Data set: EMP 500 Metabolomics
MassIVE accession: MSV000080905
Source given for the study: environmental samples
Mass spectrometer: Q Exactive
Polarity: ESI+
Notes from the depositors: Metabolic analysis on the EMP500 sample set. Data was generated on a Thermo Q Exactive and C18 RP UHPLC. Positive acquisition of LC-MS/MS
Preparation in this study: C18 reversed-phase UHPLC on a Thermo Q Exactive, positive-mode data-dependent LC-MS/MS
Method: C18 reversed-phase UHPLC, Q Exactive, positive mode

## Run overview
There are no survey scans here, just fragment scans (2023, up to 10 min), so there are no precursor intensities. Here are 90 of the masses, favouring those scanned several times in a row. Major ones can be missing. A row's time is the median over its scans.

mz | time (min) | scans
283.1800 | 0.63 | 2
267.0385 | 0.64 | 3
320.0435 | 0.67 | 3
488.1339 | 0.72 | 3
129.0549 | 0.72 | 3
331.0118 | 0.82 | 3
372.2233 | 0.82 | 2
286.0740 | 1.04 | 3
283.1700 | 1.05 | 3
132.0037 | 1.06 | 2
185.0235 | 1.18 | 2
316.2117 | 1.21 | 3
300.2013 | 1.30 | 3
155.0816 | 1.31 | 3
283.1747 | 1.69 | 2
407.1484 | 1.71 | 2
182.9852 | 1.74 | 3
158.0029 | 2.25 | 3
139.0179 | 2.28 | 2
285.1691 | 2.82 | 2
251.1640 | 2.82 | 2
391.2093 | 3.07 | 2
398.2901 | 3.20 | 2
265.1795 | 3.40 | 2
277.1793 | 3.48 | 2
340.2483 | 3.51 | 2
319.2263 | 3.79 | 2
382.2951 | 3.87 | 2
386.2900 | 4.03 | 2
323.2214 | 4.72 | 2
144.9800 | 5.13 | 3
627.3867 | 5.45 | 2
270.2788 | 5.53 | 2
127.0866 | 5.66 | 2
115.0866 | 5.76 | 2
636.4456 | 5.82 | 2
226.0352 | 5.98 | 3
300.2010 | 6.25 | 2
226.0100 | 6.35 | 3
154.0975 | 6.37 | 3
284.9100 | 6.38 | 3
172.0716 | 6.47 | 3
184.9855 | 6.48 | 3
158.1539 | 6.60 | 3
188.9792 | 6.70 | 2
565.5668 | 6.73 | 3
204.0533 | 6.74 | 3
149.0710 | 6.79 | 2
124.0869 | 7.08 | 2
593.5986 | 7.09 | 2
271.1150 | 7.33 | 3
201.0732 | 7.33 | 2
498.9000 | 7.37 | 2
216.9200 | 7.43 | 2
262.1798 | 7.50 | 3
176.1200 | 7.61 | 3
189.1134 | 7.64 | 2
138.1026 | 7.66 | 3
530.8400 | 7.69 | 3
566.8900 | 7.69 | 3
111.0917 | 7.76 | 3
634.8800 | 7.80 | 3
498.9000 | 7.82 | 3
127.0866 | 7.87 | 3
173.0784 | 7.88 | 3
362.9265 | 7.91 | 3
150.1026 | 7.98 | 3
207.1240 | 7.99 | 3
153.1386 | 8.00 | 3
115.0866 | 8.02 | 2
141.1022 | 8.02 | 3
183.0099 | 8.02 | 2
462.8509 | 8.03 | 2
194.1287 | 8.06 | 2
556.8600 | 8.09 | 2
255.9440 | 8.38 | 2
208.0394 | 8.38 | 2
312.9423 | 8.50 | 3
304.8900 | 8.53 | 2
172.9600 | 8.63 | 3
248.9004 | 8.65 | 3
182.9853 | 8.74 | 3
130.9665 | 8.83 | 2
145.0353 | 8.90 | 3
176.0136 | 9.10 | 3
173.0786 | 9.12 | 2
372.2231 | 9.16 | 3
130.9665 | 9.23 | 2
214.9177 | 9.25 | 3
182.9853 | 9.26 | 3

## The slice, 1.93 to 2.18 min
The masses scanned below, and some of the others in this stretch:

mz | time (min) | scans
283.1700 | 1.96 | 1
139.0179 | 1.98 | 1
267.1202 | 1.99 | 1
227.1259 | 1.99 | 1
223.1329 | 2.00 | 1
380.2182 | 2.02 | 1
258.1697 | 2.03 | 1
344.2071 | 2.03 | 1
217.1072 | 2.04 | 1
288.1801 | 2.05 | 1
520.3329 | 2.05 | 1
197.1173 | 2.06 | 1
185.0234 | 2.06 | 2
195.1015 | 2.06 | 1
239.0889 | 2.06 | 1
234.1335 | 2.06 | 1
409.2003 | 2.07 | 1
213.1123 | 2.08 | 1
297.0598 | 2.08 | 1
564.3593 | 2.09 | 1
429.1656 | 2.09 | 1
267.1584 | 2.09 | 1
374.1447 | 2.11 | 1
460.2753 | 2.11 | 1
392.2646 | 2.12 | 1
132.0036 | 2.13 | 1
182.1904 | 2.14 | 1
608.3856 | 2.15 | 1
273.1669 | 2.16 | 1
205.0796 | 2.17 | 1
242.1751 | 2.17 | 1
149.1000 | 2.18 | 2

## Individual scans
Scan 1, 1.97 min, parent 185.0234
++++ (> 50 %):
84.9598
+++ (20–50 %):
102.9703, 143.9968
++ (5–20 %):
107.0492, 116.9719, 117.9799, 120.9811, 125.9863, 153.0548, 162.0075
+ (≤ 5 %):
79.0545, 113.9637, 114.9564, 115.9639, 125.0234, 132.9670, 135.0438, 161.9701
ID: Likely calcium adduct ion: CaC5H9N2O3+. Estimated probability 0.93.

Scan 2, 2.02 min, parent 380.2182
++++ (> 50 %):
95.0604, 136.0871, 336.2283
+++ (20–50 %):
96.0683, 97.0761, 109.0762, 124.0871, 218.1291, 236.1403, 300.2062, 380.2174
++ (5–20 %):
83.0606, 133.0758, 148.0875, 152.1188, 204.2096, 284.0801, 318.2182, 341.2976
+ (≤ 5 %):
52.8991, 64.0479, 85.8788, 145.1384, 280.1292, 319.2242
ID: Tentative composition C19H30N3O5+. Estimated probability 0.51.
Assigned peaks:
- 380.2174 = C19H30N3O5+ precursor
- 336.2283 = C18H30N3O3+
- 318.2182 = C18H28N3O2+
- 300.2062 = C18H26N3O+
- 280.1292 = C13H18N3O4+
- 236.1403 = C12H18N3O2+
- 218.1291 = C12H16N3O+
- 152.1188 = C8H14N3+
- 148.0875 = C8H10N3+
- 136.0871 = C7H10N3+
- 133.0758 = C8H9N2+
- 124.0871 = C6H10N3+
- 109.0762 = C6H9N2+
- 97.0761 = C5H9N2+
- 95.0604 = C5H7N2+
- 83.0606 = C4H7N2+

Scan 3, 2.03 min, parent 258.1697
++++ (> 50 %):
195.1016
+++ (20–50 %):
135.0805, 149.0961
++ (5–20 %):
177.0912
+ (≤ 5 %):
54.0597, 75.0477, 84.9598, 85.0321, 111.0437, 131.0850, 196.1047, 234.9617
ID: C13H24NO4+; most likely C13H20O4 as [M+NH4]+. No structure assigned. Estimated probability 0.89.
Assigned peaks:
- 195.1016 = C11H15O3+
- 177.0912 = C11H13O2+
- 149.0961 = C10H13O+
- 135.0805 = C9H11O+

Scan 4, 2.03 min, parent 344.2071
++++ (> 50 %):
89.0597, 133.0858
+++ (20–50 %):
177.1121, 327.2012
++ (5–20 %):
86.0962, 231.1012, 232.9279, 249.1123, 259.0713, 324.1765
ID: Tentative composition C17H30NO6+. Estimated probability 0.87.
Assigned peaks:
- 249.1123 = C14H17O4+
- 231.1012 = C14H15O3+
- 177.1121 = C8H17O4+
- 133.0858 = C6H13O3+
- 89.0597 = C4H9O2+
- 86.0962 = C5H12N+

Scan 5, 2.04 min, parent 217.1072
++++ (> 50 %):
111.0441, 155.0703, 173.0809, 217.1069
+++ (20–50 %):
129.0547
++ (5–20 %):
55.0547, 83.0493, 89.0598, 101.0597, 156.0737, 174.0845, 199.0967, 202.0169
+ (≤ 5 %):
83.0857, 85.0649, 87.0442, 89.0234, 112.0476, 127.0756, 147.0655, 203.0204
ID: Composition C10H17O5+; not identified further. Estimated probability 0.99.
Assigned peaks:
- 217.1069 = C10H17O5+ precursor
- 199.0967 = C10H15O4+
- 173.0809 = C8H13O4+
- 155.0703 = C8H11O3+
- 129.0547 = C6H9O3+
- 111.0441 = C6H7O2+
- 101.0597 = C5H9O2+
- 89.0598 = C4H9O2+
- 83.0493 = C5H7O+
- 55.0547 = C4H7+

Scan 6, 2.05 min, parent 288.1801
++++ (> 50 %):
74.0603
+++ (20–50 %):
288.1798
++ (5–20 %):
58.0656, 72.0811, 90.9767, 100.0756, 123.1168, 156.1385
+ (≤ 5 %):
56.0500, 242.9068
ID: C14H26NO5+; most likely C14H25NO5 as [M+H]+. No structure assigned. Estimated probability 0.99.
Assigned peaks:
- 288.1798 = C14H26NO5+ precursor
- 156.1385 = C9H18NO+
- 123.1168 = C9H15+
- 100.0756 = C5H10NO+
- 74.0603 = C3H8NO+
- 72.0811 = C4H10N+
- 58.0656 = C3H8N+
- 56.0500 = C3H6N+
Candidates for C14H25NO5 [M+H]+, with the chance of each:
- COC(=O)CCC(=O)OC1CC(C)(C)N(O)C(C)(C)C1 (0.16)
- CC1(C)CC(OC(=O)CCCC(=O)O)CC(C)(C)N1O (in silico) (0.11)
- CC(CC(=O)O)C(=O)OC1CC(C)(C)N(O)C(C)(C)C1 (0.04)
- none of these (0.69)

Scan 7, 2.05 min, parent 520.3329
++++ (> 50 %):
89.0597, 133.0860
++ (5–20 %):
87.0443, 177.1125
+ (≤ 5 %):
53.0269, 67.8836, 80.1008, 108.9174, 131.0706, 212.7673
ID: C22H46O12, seen as [M+NH4]+. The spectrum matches undecaethylene glycol, O(CCOCCOCCOCCO)CCOCCOCCOCCOCCOCCOCCO (MSI level 2).
Assigned peaks:
- 177.1125 = C8H17O4+
- 133.0860 = C6H13O3+
- 131.0706 = C6H11O3+
- 89.0597 = C4H9O2+
- 87.0443 = C4H7O2+

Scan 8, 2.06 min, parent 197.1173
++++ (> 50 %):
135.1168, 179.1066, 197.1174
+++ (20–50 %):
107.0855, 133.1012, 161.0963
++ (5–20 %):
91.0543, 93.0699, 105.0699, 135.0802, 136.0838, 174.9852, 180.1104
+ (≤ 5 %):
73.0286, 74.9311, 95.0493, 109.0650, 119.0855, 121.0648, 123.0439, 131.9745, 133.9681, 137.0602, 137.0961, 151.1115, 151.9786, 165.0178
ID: C11H16O3, seen as [M+H]+. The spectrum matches Loliolide, CC1(C)CC(O)CC2(C)OC(=O)C=C12 (MSI level 2). Stereochemistry is not determined.
Assigned peaks:
- 197.1174 = C11H17O3+ precursor
- 179.1066 = C11H15O2+
- 161.0963 = C11H13O+
- 151.1115 = C10H15O+
- 137.0961 = C9H13O+
- 137.0602 = C8H9O2+
- 135.1168 = C10H15+
- 135.0802 = C9H11O+
- 133.1012 = C10H13+
- 123.0439 = C7H7O2+
- 121.0648 = C8H9O+
- 119.0855 = C9H11+
- 109.0650 = C7H9O+
- 107.0855 = C8H11+
- 105.0699 = C8H9+
- 95.0493 = C6H7O+
- 93.0699 = C7H9+
- 91.0543 = C7H7+

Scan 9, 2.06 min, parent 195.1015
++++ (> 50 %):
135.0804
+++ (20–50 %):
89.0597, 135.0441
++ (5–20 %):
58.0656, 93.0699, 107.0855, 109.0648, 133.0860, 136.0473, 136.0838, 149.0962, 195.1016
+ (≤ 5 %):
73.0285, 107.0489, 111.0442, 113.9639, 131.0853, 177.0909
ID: Composition C11H15O3+; not identified further. Estimated probability 1.00.
Assigned peaks:
- 195.1016 = C11H15O3+ precursor
- 149.0962 = C10H13O+
- 135.0804 = C9H11O+
- 135.0441 = C8H7O2+
- 109.0648 = C7H9O+
- 107.0855 = C8H11+
- 93.0699 = C7H9+

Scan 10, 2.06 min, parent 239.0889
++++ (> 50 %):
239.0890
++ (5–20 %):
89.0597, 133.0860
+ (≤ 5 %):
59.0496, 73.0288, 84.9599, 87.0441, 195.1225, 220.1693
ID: [M+Na]+ of C10H16O5; best candidate, uncertain: Lactone G (AA-DEG), O=C1CCCCC(=O)OCCOCCO1. This ion alone may not settle the call. Estimated probability 0.58.
Assigned peaks:
- 239.0890 = C10H16NaO5+ precursor
- 133.0860 = C6H13O3+
- 89.0597 = C4H9O2+
- 87.0441 = C4H7O2+
- 73.0288 = C3H5O2+
- 59.0496 = C3H7O+

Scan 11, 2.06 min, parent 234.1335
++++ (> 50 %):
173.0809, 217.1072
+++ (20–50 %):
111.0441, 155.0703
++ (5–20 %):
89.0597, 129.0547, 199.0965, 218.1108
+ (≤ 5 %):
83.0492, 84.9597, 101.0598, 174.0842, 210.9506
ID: Elutes with scan 10, and the two masses fit one molecule, C10H16O5, as [M+Na]+ there and [M+NH4]+ here. The ion is then C10H20NO5+.
Assigned peaks:
- 217.1072 = C10H17O5+
- 199.0965 = C10H15O4+
- 173.0809 = C8H13O4+
- 155.0703 = C8H11O3+
- 129.0547 = C6H9O3+
- 111.0441 = C6H7O2+
- 101.0598 = C5H9O2+
- 89.0597 = C4H9O2+

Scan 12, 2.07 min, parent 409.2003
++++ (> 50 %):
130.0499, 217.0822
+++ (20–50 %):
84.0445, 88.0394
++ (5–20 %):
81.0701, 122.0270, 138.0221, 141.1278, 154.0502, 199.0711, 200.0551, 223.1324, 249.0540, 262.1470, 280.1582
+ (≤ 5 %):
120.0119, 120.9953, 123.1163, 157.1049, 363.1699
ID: C17H33N2O7S+; most likely C17H32N2O7S as [M+H]+. No structure assigned. Estimated probability 0.78.
Assigned peaks:
- 280.1582 = C12H26NO4S+
- 262.1470 = C12H24NO3S+
- 249.0540 = C8H13N2O5S+
- 223.1324 = C13H19O3+
- 217.0822 = C8H13N2O5+
- 200.0551 = C8H10NO5+
- 199.0711 = C8H11N2O4+
- 157.1049 = C9H17S+
- 154.0502 = C7H8NO3+
- 141.1278 = C9H17O+
- 138.0221 = C3H8NO3S+
- 130.0499 = C5H8NO3+
- 122.0270 = C3H8NO2S+
- 88.0394 = C3H6NO2+
- 84.0445 = C4H6NO+
- 81.0701 = C6H9+

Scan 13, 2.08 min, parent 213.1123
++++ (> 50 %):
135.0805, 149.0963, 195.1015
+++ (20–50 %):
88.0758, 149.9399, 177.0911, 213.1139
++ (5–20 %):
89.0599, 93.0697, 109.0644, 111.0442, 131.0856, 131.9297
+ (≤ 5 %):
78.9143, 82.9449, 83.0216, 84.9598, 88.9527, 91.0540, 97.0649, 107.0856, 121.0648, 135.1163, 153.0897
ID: C11H17O4+; most likely C11H16O4 as [M+H]+. No structure assigned. Estimated probability 0.76.
Assigned peaks:
- 213.1139 = C11H17O4+ precursor
- 195.1015 = C11H15O3+
- 177.0911 = C11H13O2+
- 149.0963 = C10H13O+
- 135.0805 = C9H11O+
- 131.0856 = C10H11+
- 121.0648 = C8H9O+
- 111.0442 = C6H7O2+
- 109.0644 = C7H9O+
- 93.0697 = C7H9+
- 89.0599 = C4H9O2+

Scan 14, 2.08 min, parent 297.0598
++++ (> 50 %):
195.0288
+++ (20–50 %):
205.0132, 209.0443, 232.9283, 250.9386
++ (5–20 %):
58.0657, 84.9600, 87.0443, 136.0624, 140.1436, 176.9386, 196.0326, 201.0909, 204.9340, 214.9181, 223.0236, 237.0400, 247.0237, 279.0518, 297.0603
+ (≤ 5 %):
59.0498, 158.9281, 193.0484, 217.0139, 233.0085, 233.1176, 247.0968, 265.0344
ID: C13H13O8+; most likely C13H12O8 as [M+H]+. No structure assigned. Estimated probability 0.71.
Assigned peaks:
- 297.0603 = C13H13O8+ precursor
- 279.0518 = C13H11O7+
- 247.0237 = C12H7O6+
- 237.0400 = C11H9O6+
- 223.0236 = C10H7O6+
- 209.0443 = C10H9O5+
- 195.0288 = C9H7O5+
- 87.0443 = C4H7O2+
Candidates for C13H12O8 [M+H]+, with the chance of each:
- CC(=O)Oc1cc(C(=O)O)cc(OC(C)=O)c1OC(C)=O (0.21)
- none of these (0.79)

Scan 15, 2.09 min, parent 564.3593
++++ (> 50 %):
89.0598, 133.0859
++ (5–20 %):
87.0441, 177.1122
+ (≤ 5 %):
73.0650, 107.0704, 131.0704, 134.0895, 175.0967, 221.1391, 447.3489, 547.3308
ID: C24H50O13, seen as [M+NH4]+. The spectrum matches dodecaethylene glycol, OCCOCCOCCOCCOCCOCCOCCOCCOCCOCCOCCOCCO (MSI level 2). Regioisomers cannot be ruled out by MS2.
Assigned peaks:
- 547.3308 = C24H51O13+
- 221.1391 = C10H21O5+
- 177.1122 = C8H17O4+
- 175.0967 = C8H15O4+
- 133.0859 = C6H13O3+
- 131.0704 = C6H11O3+
- 89.0598 = C4H9O2+
- 87.0441 = C4H7O2+
- 73.0650 = C4H9O+

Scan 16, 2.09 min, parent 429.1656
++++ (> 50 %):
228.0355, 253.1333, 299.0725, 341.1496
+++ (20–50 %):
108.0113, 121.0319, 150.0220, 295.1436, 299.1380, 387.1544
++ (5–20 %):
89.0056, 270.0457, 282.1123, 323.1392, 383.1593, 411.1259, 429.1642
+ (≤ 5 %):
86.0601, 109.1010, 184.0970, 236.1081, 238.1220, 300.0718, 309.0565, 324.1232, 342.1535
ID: Tentative composition C22H25N2O7+. Estimated probability 0.59.
Assigned peaks:
- 429.1642 = C22H25N2O7+ precursor
- 387.1544 = C20H23N2O6+
- 383.1593 = C21H23N2O5+
- 341.1496 = C19H21N2O4+
- 324.1232 = C19H18NO4+
- 323.1392 = C19H19N2O3+
- 299.1380 = C17H19N2O3+
- 295.1436 = C18H19N2O2+
- 282.1123 = C17H16NO3+
- 253.1333 = C16H17N2O+
- 184.0970 = C9H14NO3+

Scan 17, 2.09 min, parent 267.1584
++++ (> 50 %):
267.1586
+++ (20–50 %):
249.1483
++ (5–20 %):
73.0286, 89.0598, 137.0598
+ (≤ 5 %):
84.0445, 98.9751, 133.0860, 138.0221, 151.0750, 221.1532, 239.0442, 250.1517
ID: Composition C15H23O4+; not identified further. Estimated probability 1.00.
Assigned peaks:
- 267.1586 = C15H23O4+ precursor
- 249.1483 = C15H21O3+
- 137.0598 = C8H9O2+
- 73.0286 = C3H5O2+

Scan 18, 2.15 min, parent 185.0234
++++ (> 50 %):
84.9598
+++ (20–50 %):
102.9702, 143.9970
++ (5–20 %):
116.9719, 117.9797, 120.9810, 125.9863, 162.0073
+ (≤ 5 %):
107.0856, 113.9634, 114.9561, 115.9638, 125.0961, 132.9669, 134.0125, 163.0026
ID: Likely calcium adduct ion: CaC5H9N2O3+. Estimated probability 0.93.

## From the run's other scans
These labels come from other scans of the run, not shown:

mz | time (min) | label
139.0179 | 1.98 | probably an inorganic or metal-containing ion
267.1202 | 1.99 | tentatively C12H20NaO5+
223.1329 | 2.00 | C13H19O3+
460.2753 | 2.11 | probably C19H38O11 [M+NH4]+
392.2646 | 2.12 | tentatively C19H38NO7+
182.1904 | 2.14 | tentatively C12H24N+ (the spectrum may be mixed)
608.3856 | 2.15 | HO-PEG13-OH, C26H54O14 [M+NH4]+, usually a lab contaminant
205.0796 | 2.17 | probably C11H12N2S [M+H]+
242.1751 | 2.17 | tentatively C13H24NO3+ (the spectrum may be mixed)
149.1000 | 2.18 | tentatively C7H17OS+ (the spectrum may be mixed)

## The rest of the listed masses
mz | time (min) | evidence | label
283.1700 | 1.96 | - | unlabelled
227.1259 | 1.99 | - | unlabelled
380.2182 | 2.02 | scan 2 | tentatively C19H30N3O5+
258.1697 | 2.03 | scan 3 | probably C13H20O4 [M+NH4]+
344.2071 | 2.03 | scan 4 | tentatively C17H30NO6+
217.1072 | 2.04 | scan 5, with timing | probably [M+H]+ of the molecule that gives 239.0889 (tentatively Lactone G (AA-DEG)), usually a lab contaminant
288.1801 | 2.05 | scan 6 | probably C14H25NO5 [M+H]+
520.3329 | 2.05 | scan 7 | putatively undecaethylene glycol, C22H46O12 [M+NH4]+, usually a lab contaminant
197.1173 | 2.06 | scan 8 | putatively Loliolide, C11H16O3 [M+H]+
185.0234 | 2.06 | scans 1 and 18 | probably a calcium adduct ion
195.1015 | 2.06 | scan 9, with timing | probably [M+H-H2O]+ of the molecule that gives 213.1123 (C11H16O4)
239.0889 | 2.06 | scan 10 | tentatively Lactone G (AA-DEG), C10H16O5 [M+Na]+, usually a lab contaminant
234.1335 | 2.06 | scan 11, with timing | probably [M+NH4]+ of the molecule that gives 239.0889 (tentatively Lactone G (AA-DEG)), usually a lab contaminant
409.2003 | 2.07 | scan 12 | probably C17H32N2O7S [M+H]+
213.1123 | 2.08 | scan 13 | probably C11H16O4 [M+H]+
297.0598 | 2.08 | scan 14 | probably C13H12O8 [M+H]+
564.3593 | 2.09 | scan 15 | putatively dodecaethylene glycol, C24H50O13 [M+NH4]+, usually a lab contaminant
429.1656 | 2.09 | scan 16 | tentatively C22H25N2O7+
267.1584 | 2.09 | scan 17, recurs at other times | C15H23O4+ (perhaps background, or a peak's tail)
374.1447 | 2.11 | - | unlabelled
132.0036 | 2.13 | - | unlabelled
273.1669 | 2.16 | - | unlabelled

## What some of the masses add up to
- At 2.06 min, 3 masses probably come from one molecule, tentatively Lactone G (AA-DEG) (C10H16O5), usually a lab contaminant: 239.0889 [M+Na]+, 217.1072 [M+H]+ and 234.1335 [M+NH4]+.
- At 2.08 min, 2 masses probably come from one molecule, C11H16O4: 213.1123 [M+H]+ and 195.1015 [M+H-H2O]+.